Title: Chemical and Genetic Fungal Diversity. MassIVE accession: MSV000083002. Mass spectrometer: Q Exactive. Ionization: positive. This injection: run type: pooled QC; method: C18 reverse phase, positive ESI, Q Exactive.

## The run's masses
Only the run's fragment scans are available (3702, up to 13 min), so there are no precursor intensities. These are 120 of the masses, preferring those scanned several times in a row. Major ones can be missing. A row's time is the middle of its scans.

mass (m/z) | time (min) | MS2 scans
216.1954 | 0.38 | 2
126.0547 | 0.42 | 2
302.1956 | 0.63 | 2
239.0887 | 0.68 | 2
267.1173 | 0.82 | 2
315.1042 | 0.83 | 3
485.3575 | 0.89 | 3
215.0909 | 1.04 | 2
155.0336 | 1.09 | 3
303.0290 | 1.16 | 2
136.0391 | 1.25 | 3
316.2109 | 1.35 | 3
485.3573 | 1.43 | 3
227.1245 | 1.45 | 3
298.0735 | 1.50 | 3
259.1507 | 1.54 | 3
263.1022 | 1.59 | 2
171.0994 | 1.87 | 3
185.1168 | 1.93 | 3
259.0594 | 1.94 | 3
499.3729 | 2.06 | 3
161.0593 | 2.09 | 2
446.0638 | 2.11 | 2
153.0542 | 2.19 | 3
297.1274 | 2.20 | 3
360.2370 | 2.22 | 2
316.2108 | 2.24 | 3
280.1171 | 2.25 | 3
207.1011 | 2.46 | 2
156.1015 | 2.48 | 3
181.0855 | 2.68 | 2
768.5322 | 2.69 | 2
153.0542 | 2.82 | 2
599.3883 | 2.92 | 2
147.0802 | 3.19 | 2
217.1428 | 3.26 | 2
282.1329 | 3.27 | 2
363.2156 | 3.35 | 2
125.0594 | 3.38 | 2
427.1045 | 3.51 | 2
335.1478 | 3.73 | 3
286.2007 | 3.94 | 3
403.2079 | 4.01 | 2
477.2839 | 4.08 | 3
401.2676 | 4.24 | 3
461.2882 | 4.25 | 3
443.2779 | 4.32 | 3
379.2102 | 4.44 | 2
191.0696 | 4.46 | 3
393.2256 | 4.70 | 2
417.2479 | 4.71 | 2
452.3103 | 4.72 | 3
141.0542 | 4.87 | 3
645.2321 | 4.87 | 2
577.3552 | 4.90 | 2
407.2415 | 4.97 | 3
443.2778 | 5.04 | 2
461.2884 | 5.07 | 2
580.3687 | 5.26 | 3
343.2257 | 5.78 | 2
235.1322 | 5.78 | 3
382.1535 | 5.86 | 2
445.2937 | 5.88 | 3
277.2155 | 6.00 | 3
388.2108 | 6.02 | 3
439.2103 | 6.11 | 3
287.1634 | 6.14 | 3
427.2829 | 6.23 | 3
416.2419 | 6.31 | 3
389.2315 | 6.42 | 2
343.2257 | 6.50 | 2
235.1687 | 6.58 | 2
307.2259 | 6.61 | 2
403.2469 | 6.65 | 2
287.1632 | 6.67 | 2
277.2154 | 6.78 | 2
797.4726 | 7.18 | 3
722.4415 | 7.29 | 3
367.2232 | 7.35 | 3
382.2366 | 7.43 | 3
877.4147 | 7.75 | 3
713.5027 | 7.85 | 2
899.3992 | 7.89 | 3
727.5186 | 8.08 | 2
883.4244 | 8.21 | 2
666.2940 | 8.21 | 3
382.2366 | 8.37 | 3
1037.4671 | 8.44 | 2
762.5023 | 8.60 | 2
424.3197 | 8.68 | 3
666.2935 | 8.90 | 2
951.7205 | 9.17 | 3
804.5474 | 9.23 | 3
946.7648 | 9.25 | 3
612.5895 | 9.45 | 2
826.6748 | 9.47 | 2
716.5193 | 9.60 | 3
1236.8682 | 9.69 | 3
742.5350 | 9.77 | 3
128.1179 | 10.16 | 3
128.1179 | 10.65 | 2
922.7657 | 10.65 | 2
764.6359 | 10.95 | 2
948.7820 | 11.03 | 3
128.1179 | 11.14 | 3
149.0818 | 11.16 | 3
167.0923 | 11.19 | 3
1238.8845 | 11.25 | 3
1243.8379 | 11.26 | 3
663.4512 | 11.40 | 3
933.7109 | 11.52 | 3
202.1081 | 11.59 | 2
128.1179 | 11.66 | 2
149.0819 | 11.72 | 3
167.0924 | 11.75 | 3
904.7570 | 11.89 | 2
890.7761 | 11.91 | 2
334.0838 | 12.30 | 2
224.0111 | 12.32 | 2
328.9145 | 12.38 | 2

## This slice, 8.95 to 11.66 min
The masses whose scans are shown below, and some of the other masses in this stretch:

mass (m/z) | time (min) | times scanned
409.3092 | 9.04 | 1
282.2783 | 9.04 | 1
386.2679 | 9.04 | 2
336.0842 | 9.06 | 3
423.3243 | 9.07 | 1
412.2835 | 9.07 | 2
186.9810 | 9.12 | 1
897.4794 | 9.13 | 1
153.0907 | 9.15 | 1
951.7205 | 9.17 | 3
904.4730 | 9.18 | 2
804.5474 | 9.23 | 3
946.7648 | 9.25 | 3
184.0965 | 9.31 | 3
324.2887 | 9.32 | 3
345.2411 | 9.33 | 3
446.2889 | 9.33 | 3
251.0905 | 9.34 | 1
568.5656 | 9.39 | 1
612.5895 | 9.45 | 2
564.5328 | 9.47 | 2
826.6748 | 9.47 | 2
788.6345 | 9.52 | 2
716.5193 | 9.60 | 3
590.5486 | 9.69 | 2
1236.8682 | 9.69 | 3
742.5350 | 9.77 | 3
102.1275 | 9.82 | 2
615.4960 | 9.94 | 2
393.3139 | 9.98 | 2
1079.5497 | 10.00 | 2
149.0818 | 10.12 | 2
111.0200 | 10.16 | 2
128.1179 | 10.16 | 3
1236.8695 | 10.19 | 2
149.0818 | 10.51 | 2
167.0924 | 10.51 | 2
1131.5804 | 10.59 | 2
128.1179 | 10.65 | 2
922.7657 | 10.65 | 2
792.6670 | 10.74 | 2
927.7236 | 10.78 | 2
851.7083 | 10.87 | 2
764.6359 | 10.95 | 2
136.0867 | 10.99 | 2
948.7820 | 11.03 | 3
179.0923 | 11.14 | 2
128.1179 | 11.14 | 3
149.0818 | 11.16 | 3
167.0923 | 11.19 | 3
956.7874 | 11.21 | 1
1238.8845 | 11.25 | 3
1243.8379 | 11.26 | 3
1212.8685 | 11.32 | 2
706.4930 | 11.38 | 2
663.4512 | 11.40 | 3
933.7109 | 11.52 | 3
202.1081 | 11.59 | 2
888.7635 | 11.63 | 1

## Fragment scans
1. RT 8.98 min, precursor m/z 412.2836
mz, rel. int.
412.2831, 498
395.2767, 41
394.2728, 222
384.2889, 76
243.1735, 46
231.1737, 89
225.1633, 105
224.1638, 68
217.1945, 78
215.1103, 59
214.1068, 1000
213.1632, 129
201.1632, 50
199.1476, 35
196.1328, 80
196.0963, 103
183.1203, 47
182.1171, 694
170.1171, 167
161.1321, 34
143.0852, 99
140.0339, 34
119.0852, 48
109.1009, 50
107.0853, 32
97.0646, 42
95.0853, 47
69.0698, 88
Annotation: The ion is C26H38NO3+. Confidence 0.99.
Assigned peaks: 69.0698 C5H9+; 95.0853 C7H11+; 97.0646 C6H9O+; 109.1009 C8H13+; 119.0852 C9H11+; 143.0852 C11H11+; 170.1171 C9H16NO2+; 182.1171 C10H16NO2+; 196.0963 C10H14NO3+; 196.1328 C11H18NO2+; 201.1632 C15H21+; 213.1632 C16H21+ loss of C10H17NO3; 217.1945 C16H25+ loss of C10H13NO3; 224.1638 C13H22NO2+ loss of C13H16O; 225.1633 C17H21+ loss of C9H17NO3; 231.1737 C16H23O+ loss of C10H15NO2; 243.1735 C17H23O+ loss of C9H15NO2; 384.2889 C25H38NO2+ loss of CO; 394.2728 C26H36NO2+ loss of H2O; 412.2831 C26H38NO3+ precursor

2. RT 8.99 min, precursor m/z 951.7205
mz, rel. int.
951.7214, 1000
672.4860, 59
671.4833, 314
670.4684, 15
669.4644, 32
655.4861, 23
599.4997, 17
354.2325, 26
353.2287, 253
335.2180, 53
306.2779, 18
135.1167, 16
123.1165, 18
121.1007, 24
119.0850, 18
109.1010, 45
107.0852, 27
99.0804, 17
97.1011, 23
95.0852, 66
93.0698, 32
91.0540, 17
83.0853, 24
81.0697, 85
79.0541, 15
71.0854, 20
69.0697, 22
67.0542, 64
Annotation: Best ion formula, uncertain: C57H100NaO9+.
Assigned peaks: 67.0542 C5H7+; 69.0697 C5H9+; 71.0854 C5H11+; 79.0541 C6H7+; 81.0697 C6H9+; 83.0853 C6H11+; 91.0540 C7H7+; 93.0698 C7H9+; 95.0852 C7H11+; 97.1011 C7H13+; 99.0804 C6H11O+; 107.0852 C8H11+; 109.1010 C8H13+; 119.0850 C9H11+; 121.1007 C9H13+; 123.1165 C9H15+; 135.1167 C10H15+; 335.2180 C18H32NaO4+; 353.2287 C18H34NaO5+; 671.4833 C39H68NaO7+; 951.7214 C57H100NaO9+ precursor

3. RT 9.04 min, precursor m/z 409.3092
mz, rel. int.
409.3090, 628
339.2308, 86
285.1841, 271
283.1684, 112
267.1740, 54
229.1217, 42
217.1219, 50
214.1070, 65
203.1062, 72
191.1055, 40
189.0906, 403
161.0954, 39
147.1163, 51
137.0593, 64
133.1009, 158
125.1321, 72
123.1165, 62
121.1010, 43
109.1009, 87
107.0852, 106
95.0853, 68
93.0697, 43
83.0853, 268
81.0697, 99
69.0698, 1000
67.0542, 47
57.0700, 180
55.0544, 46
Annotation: Ion C28H41O2+, likely [M+H]+ of C28H40O2; structure open. Confidence 0.82. Likely class: Steroids and steroid derivatives.
Chance of each structure for C28H40O2 [M+H]+: ganodesterone, CC(C)C(C)C=CC(C)C1CCC2C3=CC(=O)C4=CC(=O)CCC4(C)C3CCC21C (0.14); CC(C)C(C)C=CC(C)C1CCC2C3=C(CCC21C)C1(C)CCC(=O)CC1=CC3=O (in silico) (0.10); not listed (0.76)
Assigned peaks: 55.0544 C4H7+; 57.0700 C4H9+; 67.0542 C5H7+; 69.0698 C5H9+; 81.0697 C6H9+; 83.0853 C6H11+; 93.0697 C7H9+; 95.0853 C7H11+; 107.0852 C8H11+; 109.1009 C8H13+; 121.1010 C9H13+; 123.1165 C9H15+; 125.1321 C9H17+; 133.1009 C10H13+; 137.0593 C8H9O2+; 147.1163 C11H15+; 189.0906 C12H13O2+; 191.1055 C12H15O2+; 203.1062 C13H15O2+; 217.1219 C14H17O2+ loss of C14H24; 229.1217 C15H17O2+ loss of C13H24; 267.1740 C19H23O+ loss of C9H18O; 283.1684 C19H23O2+ loss of C9H18; 285.1841 C19H25O2+ loss of C9H16; 339.2308 C23H31O2+ loss of C5H10; 409.3090 C28H41O2+ precursor

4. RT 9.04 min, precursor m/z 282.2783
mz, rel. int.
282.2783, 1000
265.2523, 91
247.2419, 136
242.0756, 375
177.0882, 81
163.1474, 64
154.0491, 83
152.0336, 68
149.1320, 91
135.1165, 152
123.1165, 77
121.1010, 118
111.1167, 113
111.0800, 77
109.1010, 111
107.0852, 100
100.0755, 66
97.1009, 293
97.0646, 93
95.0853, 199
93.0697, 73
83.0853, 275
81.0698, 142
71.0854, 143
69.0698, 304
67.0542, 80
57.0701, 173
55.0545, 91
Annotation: The ion is C18H36NO+. Confidence 0.99.
Assigned peaks: 55.0545 C4H7+; 57.0701 C4H9+; 67.0542 C5H7+; 69.0698 C5H9+; 71.0854 C5H11+; 81.0698 C6H9+; 83.0853 C6H11+ loss of C12H25NO; 93.0697 C7H9+; 95.0853 C7H11+ loss of C11H25NO; 97.0646 C6H9O+ loss of C12H27N; 97.1009 C7H13+ loss of C11H23NO; 100.0755 C5H10NO+ loss of C13H26; 107.0852 C8H11+; 109.1010 C8H13+ loss of C10H23NO; 111.0800 C7H11O+ loss of C11H25N; 111.1167 C8H15+ loss of C10H21NO; 121.1010 C9H13+; 123.1165 C9H15+ loss of C9H21NO; 135.1165 C10H15+; 149.1320 C11H17+; 247.2419 C18H31+ loss of H2O + NH3; 265.2523 C18H33O+ loss of NH3; 282.2783 C18H36NO+ precursor

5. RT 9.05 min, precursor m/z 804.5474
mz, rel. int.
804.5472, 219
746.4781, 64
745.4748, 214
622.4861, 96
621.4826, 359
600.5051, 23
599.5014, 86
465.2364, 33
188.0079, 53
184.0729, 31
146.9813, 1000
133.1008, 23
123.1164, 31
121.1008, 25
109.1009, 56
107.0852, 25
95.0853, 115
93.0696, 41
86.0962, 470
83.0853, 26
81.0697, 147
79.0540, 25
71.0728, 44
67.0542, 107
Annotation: Tentatively the lipid PC 36:4 (C44H80NO8P, [M+Na]+). Confidence 0.60.
Assigned peaks: 67.0542 C5H7+; 81.0697 C6H9+; 86.0962 C5H12N+; 93.0696 C7H9+; 95.0853 C7H11+; 109.1009 C8H13+; 146.9813 C2H5NaO4P+; 188.0079 C4H8NNaO4P+; 745.4748 C41H71NaO8P+ loss of C3H9N; 804.5472 C44H80NNaO8P+ precursor

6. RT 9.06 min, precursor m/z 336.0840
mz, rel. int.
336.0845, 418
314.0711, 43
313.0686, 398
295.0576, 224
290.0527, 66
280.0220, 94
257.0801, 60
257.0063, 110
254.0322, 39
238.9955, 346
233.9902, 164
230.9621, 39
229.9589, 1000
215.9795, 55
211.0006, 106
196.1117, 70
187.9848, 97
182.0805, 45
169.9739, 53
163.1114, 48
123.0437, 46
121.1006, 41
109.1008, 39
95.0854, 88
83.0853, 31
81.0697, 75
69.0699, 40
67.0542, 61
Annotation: By mass alone: 95.0854 C7H11+, 81.0697 C6H9+, 67.0542 C5H7+.

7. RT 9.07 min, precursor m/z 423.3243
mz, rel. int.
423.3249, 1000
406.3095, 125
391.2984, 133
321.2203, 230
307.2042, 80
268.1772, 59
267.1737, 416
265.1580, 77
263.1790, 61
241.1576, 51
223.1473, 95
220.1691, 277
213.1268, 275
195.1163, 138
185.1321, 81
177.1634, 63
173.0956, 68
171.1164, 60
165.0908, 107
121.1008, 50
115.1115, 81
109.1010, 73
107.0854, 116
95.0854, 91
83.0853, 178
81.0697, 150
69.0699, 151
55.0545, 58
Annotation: Best ion formula, uncertain: C29H43O2+. Confidence 0.64.
Assigned peaks: 55.0545 C4H7+; 69.0699 C5H9+; 81.0697 C6H9+; 83.0853 C6H11+; 95.0854 C7H11+; 107.0854 C8H11+; 109.1010 C8H13+; 115.1115 C7H15O+; 121.1008 C9H13+; 165.0908 C10H13O2+; 171.1164 C13H15+; 173.0956 C12H13O+; 177.1634 C13H21+; 185.1321 C14H17+; 195.1163 C15H15+; 213.1268 C15H17O+; 223.1473 C17H19+; 241.1576 C17H21O+ loss of C12H22O; 263.1790 C20H23+ loss of C9H20O2; 265.1580 C19H21O+ loss of C10H22O; 267.1737 C19H23O+ loss of C10H20O; 307.2042 C22H27O+ loss of C7H16O; 321.2203 C23H29O+ loss of C6H14O; 391.2984 C28H39O+ loss of CH4O; 423.3249 C29H43O2+ precursor

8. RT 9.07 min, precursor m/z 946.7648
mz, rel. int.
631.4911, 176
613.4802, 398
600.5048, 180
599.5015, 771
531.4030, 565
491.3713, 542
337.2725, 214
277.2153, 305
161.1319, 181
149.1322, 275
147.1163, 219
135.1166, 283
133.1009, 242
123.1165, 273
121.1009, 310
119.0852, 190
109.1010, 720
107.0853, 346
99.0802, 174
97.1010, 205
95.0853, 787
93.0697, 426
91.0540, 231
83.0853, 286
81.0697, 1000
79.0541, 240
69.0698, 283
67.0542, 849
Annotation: Best ion formula, uncertain: C57H104NO9+.
Assigned peaks: 67.0542 C5H7+; 69.0698 C5H9+; 79.0541 C6H7+; 81.0697 C6H9+; 83.0853 C6H11+; 91.0540 C7H7+; 93.0697 C7H9+; 95.0853 C7H11+; 97.1010 C7H13+; 99.0802 C6H11O+; 107.0853 C8H11+; 109.1010 C8H13+; 119.0852 C9H11+; 121.1009 C9H13+; 123.1165 C9H15+; 133.1009 C10H13+; 135.1166 C10H15+; 147.1163 C11H15+; 149.1322 C11H17+; 161.1319 C12H17+; 277.2153 C18H29O2+; 337.2725 C21H37O3+; 491.3713 C30H51O5+; 531.4030 C33H55O5+; 599.5015 C39H67O4+; 613.4802 C39H65O5+; 631.4911 C39H67O6+

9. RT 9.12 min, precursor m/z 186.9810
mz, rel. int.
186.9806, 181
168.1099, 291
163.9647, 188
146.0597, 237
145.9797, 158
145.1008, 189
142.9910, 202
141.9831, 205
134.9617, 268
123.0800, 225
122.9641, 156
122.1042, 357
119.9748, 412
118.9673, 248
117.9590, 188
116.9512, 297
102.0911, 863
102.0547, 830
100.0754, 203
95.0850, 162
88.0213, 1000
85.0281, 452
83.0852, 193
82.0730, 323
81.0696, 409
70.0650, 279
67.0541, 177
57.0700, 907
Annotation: Neutral losses: CO2 to 142.9910, CH2O2 + H2O to 122.9641.

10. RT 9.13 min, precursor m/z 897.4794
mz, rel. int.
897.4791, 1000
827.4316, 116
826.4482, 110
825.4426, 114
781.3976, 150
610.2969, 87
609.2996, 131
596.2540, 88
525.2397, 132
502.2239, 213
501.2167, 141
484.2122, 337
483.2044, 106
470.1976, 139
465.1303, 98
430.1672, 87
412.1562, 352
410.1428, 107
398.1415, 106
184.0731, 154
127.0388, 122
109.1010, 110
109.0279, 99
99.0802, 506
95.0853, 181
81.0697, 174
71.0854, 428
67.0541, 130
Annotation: By mass alone: 127.0388 C6H7O3+, 109.1010 C8H13+, 109.0279 C6H5O2+, 99.0802 C6H11O+, 95.0853 C7H11+, 81.0697 C6H9+, 71.0854 C5H11+, 67.0541 C5H7+.

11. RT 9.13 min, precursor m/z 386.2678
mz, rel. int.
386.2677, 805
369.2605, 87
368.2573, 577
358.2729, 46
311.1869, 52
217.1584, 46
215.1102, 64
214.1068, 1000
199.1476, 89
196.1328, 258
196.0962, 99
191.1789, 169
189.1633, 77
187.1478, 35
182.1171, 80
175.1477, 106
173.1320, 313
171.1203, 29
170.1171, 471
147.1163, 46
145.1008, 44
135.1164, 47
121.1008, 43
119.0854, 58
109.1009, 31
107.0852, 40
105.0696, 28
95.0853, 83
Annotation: Ion C24H36NO3+, likely [M+H]+ of C24H35NO3; structure open. Confidence 0.92.
Assigned peaks: 95.0853 C7H11+; 119.0854 C9H11+; 121.1008 C9H13+; 135.1164 C10H15+; 145.1008 C11H13+; 147.1163 C11H15+; 170.1171 C9H16NO2+; 173.1320 C13H17+; 175.1477 C13H19+; 182.1171 C10H16NO2+; 189.1633 C14H21+ loss of C10H15NO3; 191.1789 C14H23+ loss of C10H13NO3; 196.0962 C10H14NO3+ loss of C14H22; 196.1328 C11H18NO2+ loss of C13H18O; 199.1476 C15H19+ loss of C9H17NO3; 217.1584 C15H21O+ loss of C9H15NO2; 358.2729 C23H36NO2+ loss of CO; 368.2573 C24H34NO2+ loss of H2O; 386.2677 C24H36NO3+ precursor

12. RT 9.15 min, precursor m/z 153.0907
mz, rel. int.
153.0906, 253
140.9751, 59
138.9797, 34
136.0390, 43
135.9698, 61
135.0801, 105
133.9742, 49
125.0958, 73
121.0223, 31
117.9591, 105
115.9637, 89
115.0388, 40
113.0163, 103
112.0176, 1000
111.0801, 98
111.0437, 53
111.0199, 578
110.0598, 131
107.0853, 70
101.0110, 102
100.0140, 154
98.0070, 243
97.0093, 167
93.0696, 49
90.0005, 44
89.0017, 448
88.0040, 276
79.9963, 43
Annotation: The ion is C9H13O2+. This scan alone may not settle the call. Much of the strong signal is not assigned to this ion.

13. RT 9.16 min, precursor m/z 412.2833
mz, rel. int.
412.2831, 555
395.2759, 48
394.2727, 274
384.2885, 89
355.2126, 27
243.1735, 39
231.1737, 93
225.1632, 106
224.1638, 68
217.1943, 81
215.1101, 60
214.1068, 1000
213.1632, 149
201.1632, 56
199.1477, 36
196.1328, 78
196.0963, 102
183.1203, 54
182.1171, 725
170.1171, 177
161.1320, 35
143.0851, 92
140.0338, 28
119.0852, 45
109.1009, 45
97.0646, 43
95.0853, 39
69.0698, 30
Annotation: The ion is C26H38NO3+. Confidence 0.99.
Assigned peaks: 97.0646 C6H9O+; 109.1009 C8H13+; 119.0852 C9H11+; 143.0851 C11H11+; 170.1171 C9H16NO2+; 182.1171 C10H16NO2+; 196.0963 C10H14NO3+; 196.1328 C11H18NO2+; 201.1632 C15H21+; 213.1632 C16H21+ loss of C10H17NO3; 217.1943 C16H25+ loss of C10H13NO3; 224.1638 C13H22NO2+ loss of C13H16O; 225.1632 C17H21+ loss of C9H17NO3; 231.1737 C16H23O+ loss of C10H15NO2; 384.2885 C25H38NO2+ loss of CO; 394.2727 C26H36NO2+ loss of H2O; 412.2831 C26H38NO3+ precursor

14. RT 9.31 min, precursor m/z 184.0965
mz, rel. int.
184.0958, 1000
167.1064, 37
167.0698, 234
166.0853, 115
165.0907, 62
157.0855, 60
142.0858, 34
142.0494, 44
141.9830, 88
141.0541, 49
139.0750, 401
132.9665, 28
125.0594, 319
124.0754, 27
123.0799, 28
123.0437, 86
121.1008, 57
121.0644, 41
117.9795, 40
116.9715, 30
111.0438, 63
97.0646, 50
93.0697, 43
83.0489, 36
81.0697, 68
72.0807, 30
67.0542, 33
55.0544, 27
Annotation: The ion is C9H14NO3+. Confidence 1.00.
Assigned peaks: 55.0544 C4H7+ loss of C5H7NO3; 67.0542 C5H7+ loss of C4H7NO3; 72.0807 C4H10N+ loss of C5H4O3; 81.0697 C6H9+ loss of C3H5NO3; 83.0489 C5H7O+ loss of C4H7NO2; 93.0697 C7H9+ loss of C2H5NO3; 97.0646 C6H9O+ loss of C3H5NO2; 111.0438 C6H7O2+ loss of C3H7NO; 121.0644 C8H9O+ loss of CH5NO2; 123.0437 C7H7O2+ loss of C2H7NO; 123.0799 C8H11O+ loss of CH3NO2; 124.0754 C7H10NO+ loss of C2H4O2; 125.0594 C7H9O2+ loss of C2H5NO; 139.0750 C8H11O2+ loss of CH3NO; 141.0541 C7H9O3+ loss of C2H5N; 142.0494 C6H8NO3+ loss of C3H6; 142.0858 C7H12NO2+ loss of C2H2O; 157.0855 C8H13O3+ loss of HCN; 166.0853 C9H12NO2+ loss of H2O; 167.0698 C9H11O3+ loss of NH3; 184.0958 C9H14NO3+ precursor

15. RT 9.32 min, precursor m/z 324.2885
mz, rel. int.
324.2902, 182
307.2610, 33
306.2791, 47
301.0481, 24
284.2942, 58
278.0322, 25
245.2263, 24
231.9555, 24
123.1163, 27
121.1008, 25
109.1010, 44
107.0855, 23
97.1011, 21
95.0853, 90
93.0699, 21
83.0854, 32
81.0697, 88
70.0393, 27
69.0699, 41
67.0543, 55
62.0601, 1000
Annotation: [M+H]+ of NAE 18:2, C20H37NO2. Confidence 0.97.
Assigned peaks: 62.0601 C2H8NO+; 67.0543 C5H7+; 69.0699 C5H9+; 81.0697 C6H9+; 95.0853 C7H11+; 109.1010 C8H13+; 306.2791 C20H36NO+ loss of H2O; 324.2902 C20H38NO2+ precursor

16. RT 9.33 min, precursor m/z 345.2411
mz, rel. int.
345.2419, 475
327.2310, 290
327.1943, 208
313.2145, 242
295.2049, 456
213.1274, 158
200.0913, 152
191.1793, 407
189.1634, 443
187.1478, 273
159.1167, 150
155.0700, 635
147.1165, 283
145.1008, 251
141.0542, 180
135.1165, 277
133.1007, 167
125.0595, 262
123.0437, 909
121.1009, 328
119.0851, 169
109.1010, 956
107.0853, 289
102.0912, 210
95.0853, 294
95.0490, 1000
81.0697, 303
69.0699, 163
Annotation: The ion is C22H33O3+. Confidence 1.00.
Assigned peaks: 69.0699 C5H9+; 81.0697 C6H9+; 95.0490 C6H7O+; 95.0853 C7H11+; 107.0853 C8H11+; 109.1010 C8H13+; 119.0851 C9H11+; 121.1009 C9H13+; 123.0437 C7H7O2+; 125.0595 C7H9O2+; 133.1007 C10H13+; 135.1165 C10H15+; 141.0542 C7H9O3+; 145.1008 C11H13+; 147.1165 C11H15+ loss of C11H18O3; 155.0700 C8H11O3+ loss of C14H22; 159.1167 C12H15+ loss of C10H18O3; 187.1478 C14H19+ loss of C8H14O3; 189.1634 C14H21+ loss of C8H12O3; 191.1793 C14H23+ loss of C8H10O3; 213.1274 C15H17O+ loss of C7H16O2; 295.2049 C21H27O+; 313.2145 C21H29O2+ loss of CH4O; 327.2310 C22H31O2+ loss of H2O; 345.2419 C22H33O3+ precursor

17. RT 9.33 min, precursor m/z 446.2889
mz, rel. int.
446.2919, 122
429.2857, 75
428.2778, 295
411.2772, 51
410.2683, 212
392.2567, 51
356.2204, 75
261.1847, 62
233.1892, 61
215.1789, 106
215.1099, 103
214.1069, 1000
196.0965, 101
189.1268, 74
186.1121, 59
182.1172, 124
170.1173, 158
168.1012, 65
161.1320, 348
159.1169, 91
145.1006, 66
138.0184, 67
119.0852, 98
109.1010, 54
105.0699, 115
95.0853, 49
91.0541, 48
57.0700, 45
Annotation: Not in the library, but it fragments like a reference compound (CCC(C)c1c(O)c(C(=O)C2C3C(C)CC(C)CC3C=CC2C2(C)OC2C)c(O)n1C) offset by +15.9949 = +O. (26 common, 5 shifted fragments) Formula C26H39NO5, [M+H]+. Most simply an extra oxygen (hydroxylated or oxidized form), position undetermined. The link is tentative.
Assigned peaks: 57.0700 C4H9+; 91.0541 C7H7+; 95.0853 C7H11+; 105.0699 C8H9+; 109.1010 C8H13+; 119.0852 C9H11+; 145.1006 C11H13+; 159.1169 C12H15+; 161.1320 C12H17+; 168.1012 C9H14NO2+; 170.1173 C9H16NO2+; 182.1172 C10H16NO2+; 186.1121 C9H16NO3+; 189.1268 C13H17O+; 196.0965 C10H14NO3+; 214.1069 C10H16NO4+; 215.1789 C16H23+; 233.1892 C16H25O+; 261.1847 C17H25O2+ loss of C9H15NO3; 356.2204 C22H30NO3+ loss of C4H10O2; 410.2683 C26H36NO3+ loss of 2 H2O; 428.2778 C26H38NO4+ loss of H2O; 446.2919 C26H40NO5+ precursor

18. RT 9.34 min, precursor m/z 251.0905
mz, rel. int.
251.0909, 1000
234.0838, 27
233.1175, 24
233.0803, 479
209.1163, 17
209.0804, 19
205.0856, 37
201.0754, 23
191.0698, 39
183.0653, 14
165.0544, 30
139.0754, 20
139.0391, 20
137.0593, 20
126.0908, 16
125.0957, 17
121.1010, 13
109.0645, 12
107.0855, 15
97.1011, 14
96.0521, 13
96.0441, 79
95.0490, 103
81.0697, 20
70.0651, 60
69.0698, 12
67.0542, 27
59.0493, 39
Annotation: Ion C13H15O5+; neutral C13H14O5, RDBE 7; structure open.
Assigned peaks: 59.0493 C3H7O+ loss of C10H8O4; 67.0542 C5H7+ loss of C8H8O5; 81.0697 C6H9+ loss of C7H6O5; 95.0490 C6H7O+ loss of C7H8O4; 137.0593 C8H9O2+ loss of C5H6O3; 139.0391 C7H7O3+ loss of C6H8O2; 139.0754 C8H11O2+ loss of C5H4O3; 165.0544 C9H9O3+ loss of C4H6O2; 191.0698 C11H11O3+ loss of C2H4O2; 201.0754 C9H13O5+ loss of C4H2; 205.0856 C12H13O3+ loss of CH2O2; 209.0804 C11H13O4+ loss of C2H2O; 233.0803 C13H13O4+ loss of H2O; 251.0909 C13H15O5+ precursor

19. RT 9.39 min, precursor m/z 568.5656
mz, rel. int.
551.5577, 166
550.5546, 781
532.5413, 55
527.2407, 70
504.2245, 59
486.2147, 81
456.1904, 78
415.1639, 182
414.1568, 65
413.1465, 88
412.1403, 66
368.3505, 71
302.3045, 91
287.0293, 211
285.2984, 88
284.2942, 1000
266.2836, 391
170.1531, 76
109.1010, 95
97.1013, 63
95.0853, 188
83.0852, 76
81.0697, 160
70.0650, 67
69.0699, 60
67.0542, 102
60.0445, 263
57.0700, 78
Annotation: Level 3: C36H73NO3 | [M+H]+ | Cer 36:0;O2 or isomer. Only the total of carbons and double bonds is known.
Assigned peaks: 95.0853 C7H11+; 97.1013 C7H13+; 109.1010 C8H13+; 266.2836 C18H36N+; 284.2942 C18H38NO+; 302.3045 C18H40NO2+; 550.5546 C36H72NO2+ loss of H2O

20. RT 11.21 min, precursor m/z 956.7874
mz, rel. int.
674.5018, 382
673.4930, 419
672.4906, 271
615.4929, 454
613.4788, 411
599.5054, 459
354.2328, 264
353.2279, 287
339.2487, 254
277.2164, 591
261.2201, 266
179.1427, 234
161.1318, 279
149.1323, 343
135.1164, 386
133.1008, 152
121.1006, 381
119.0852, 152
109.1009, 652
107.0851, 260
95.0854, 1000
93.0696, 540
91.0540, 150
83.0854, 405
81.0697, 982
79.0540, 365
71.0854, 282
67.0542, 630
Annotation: The ion is C57H107NNaO8+. Another ion of the same compound would help confirm this. Confidence 0.96.
Assigned peaks: 67.0542 C5H7+; 71.0854 C5H11+; 79.0540 C6H7+; 81.0697 C6H9+; 83.0854 C6H11+; 91.0540 C7H7+; 93.0696 C7H9+; 95.0854 C7H11+; 107.0851 C8H11+; 109.1009 C8H13+; 119.0852 C9H11+; 121.1006 C9H13+; 133.1008 C10H13+; 135.1164 C10H15+; 149.1323 C11H17+; 161.1318 C12H17+; 179.1427 C12H19O+; 261.2201 C18H29O+; 277.2164 C18H29O2+; 339.2487 C18H36NaO4+; 353.2279 C18H34NaO5+; 354.2328 C27H30+•; 613.4788 C37H66NaO5+; 615.4929 C37H68NaO5+; 672.4906 C39H69NaO7+•

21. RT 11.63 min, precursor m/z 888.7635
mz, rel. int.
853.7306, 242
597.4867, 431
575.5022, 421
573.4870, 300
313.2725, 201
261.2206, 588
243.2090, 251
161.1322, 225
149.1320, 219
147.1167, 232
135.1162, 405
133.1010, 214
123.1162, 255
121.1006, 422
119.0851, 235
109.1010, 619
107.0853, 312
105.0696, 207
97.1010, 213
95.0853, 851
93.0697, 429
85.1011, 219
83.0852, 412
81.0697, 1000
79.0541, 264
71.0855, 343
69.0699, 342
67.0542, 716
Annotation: The ion is C55H102NO7+. Confidence 0.97.
Assigned peaks: 67.0542 C5H7+; 69.0699 C5H9+; 71.0855 C5H11+; 79.0541 C6H7+; 81.0697 C6H9+; 83.0852 C6H11+; 85.1011 C6H13+; 93.0697 C7H9+; 95.0853 C7H11+; 97.1010 C7H13+; 105.0696 C8H9+; 107.0853 C8H11+; 109.1010 C8H13+; 119.0851 C9H11+; 121.1006 C9H13+; 123.1162 C9H15+; 133.1010 C10H13+; 135.1162 C10H15+; 147.1167 C11H15+; 149.1320 C11H17+; 161.1322 C12H17+; 261.2206 C18H29O+; 313.2725 C19H37O3+; 573.4870 C37H65O4+; 575.5022 C37H67O4+

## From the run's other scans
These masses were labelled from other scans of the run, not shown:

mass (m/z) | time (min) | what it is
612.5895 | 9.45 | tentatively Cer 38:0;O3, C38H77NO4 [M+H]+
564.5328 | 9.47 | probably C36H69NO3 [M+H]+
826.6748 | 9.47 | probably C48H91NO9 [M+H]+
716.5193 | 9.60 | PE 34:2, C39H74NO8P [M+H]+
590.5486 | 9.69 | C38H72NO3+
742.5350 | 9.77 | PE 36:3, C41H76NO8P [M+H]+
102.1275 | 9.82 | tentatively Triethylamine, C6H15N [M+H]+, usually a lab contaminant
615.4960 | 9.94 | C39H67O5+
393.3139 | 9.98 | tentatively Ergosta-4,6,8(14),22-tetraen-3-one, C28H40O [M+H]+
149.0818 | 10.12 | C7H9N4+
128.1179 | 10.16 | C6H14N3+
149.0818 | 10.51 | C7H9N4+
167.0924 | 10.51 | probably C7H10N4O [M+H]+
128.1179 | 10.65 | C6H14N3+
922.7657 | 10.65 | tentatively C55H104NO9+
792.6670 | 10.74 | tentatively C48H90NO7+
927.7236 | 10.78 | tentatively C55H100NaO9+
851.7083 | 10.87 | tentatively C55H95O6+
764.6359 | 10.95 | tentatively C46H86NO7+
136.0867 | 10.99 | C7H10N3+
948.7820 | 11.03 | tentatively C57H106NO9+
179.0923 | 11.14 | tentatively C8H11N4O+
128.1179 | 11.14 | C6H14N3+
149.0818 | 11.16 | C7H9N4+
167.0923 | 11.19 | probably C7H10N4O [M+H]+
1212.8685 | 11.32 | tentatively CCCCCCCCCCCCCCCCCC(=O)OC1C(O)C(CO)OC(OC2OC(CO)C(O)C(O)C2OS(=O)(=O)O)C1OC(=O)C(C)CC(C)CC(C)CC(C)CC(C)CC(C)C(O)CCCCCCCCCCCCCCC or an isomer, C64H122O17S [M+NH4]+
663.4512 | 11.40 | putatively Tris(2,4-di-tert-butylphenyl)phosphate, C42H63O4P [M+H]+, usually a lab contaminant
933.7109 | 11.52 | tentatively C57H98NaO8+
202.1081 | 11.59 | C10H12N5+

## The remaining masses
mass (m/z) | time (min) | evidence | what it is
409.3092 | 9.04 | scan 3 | probably C28H40O2 [M+H]+
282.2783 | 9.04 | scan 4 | C18H36NO+
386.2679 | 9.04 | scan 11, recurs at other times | probably C24H35NO3 [M+H]+ (perhaps background, or a peak's tail)
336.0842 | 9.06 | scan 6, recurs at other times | not assigned (perhaps background, or a peak's tail)
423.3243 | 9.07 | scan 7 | tentatively C29H43O2+
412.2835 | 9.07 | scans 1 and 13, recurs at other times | C26H38NO3+ (perhaps background, or a peak's tail)
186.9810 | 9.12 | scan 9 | not assigned
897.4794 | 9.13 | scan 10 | not assigned
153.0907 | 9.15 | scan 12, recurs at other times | probably C9H13O2+ (the spectrum may be mixed) (perhaps background, or a peak's tail)
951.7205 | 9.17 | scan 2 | tentatively C57H100NaO9+
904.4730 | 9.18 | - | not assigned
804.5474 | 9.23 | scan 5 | tentatively PC 36:4, C44H80NO8P [M+Na]+
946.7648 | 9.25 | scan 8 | tentatively C57H104NO9+
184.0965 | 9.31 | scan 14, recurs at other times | C9H14NO3+ (perhaps background, or a peak's tail)
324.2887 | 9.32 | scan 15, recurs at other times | NAE 18:2, C20H37NO2 [M+H]+ (perhaps background, or a peak's tail)
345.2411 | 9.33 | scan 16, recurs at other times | C22H33O3+ (perhaps background, or a peak's tail)
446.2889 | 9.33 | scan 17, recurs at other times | probably C26H39NO5 [M+H]+ (perhaps background, or a peak's tail)
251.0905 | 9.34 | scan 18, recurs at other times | C13H15O5+ (perhaps background, or a peak's tail)
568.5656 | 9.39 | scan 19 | tentatively Cer 36:0;O2 or an isomer, C36H73NO3 [M+H]+
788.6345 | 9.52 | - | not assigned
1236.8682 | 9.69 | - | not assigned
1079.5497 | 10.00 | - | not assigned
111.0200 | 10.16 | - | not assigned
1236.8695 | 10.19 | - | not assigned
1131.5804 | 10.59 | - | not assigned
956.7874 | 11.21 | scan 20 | probably C57H107NNaO8+
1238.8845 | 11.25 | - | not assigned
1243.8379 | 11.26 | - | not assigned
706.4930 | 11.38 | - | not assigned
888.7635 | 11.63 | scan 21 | C55H102NO7+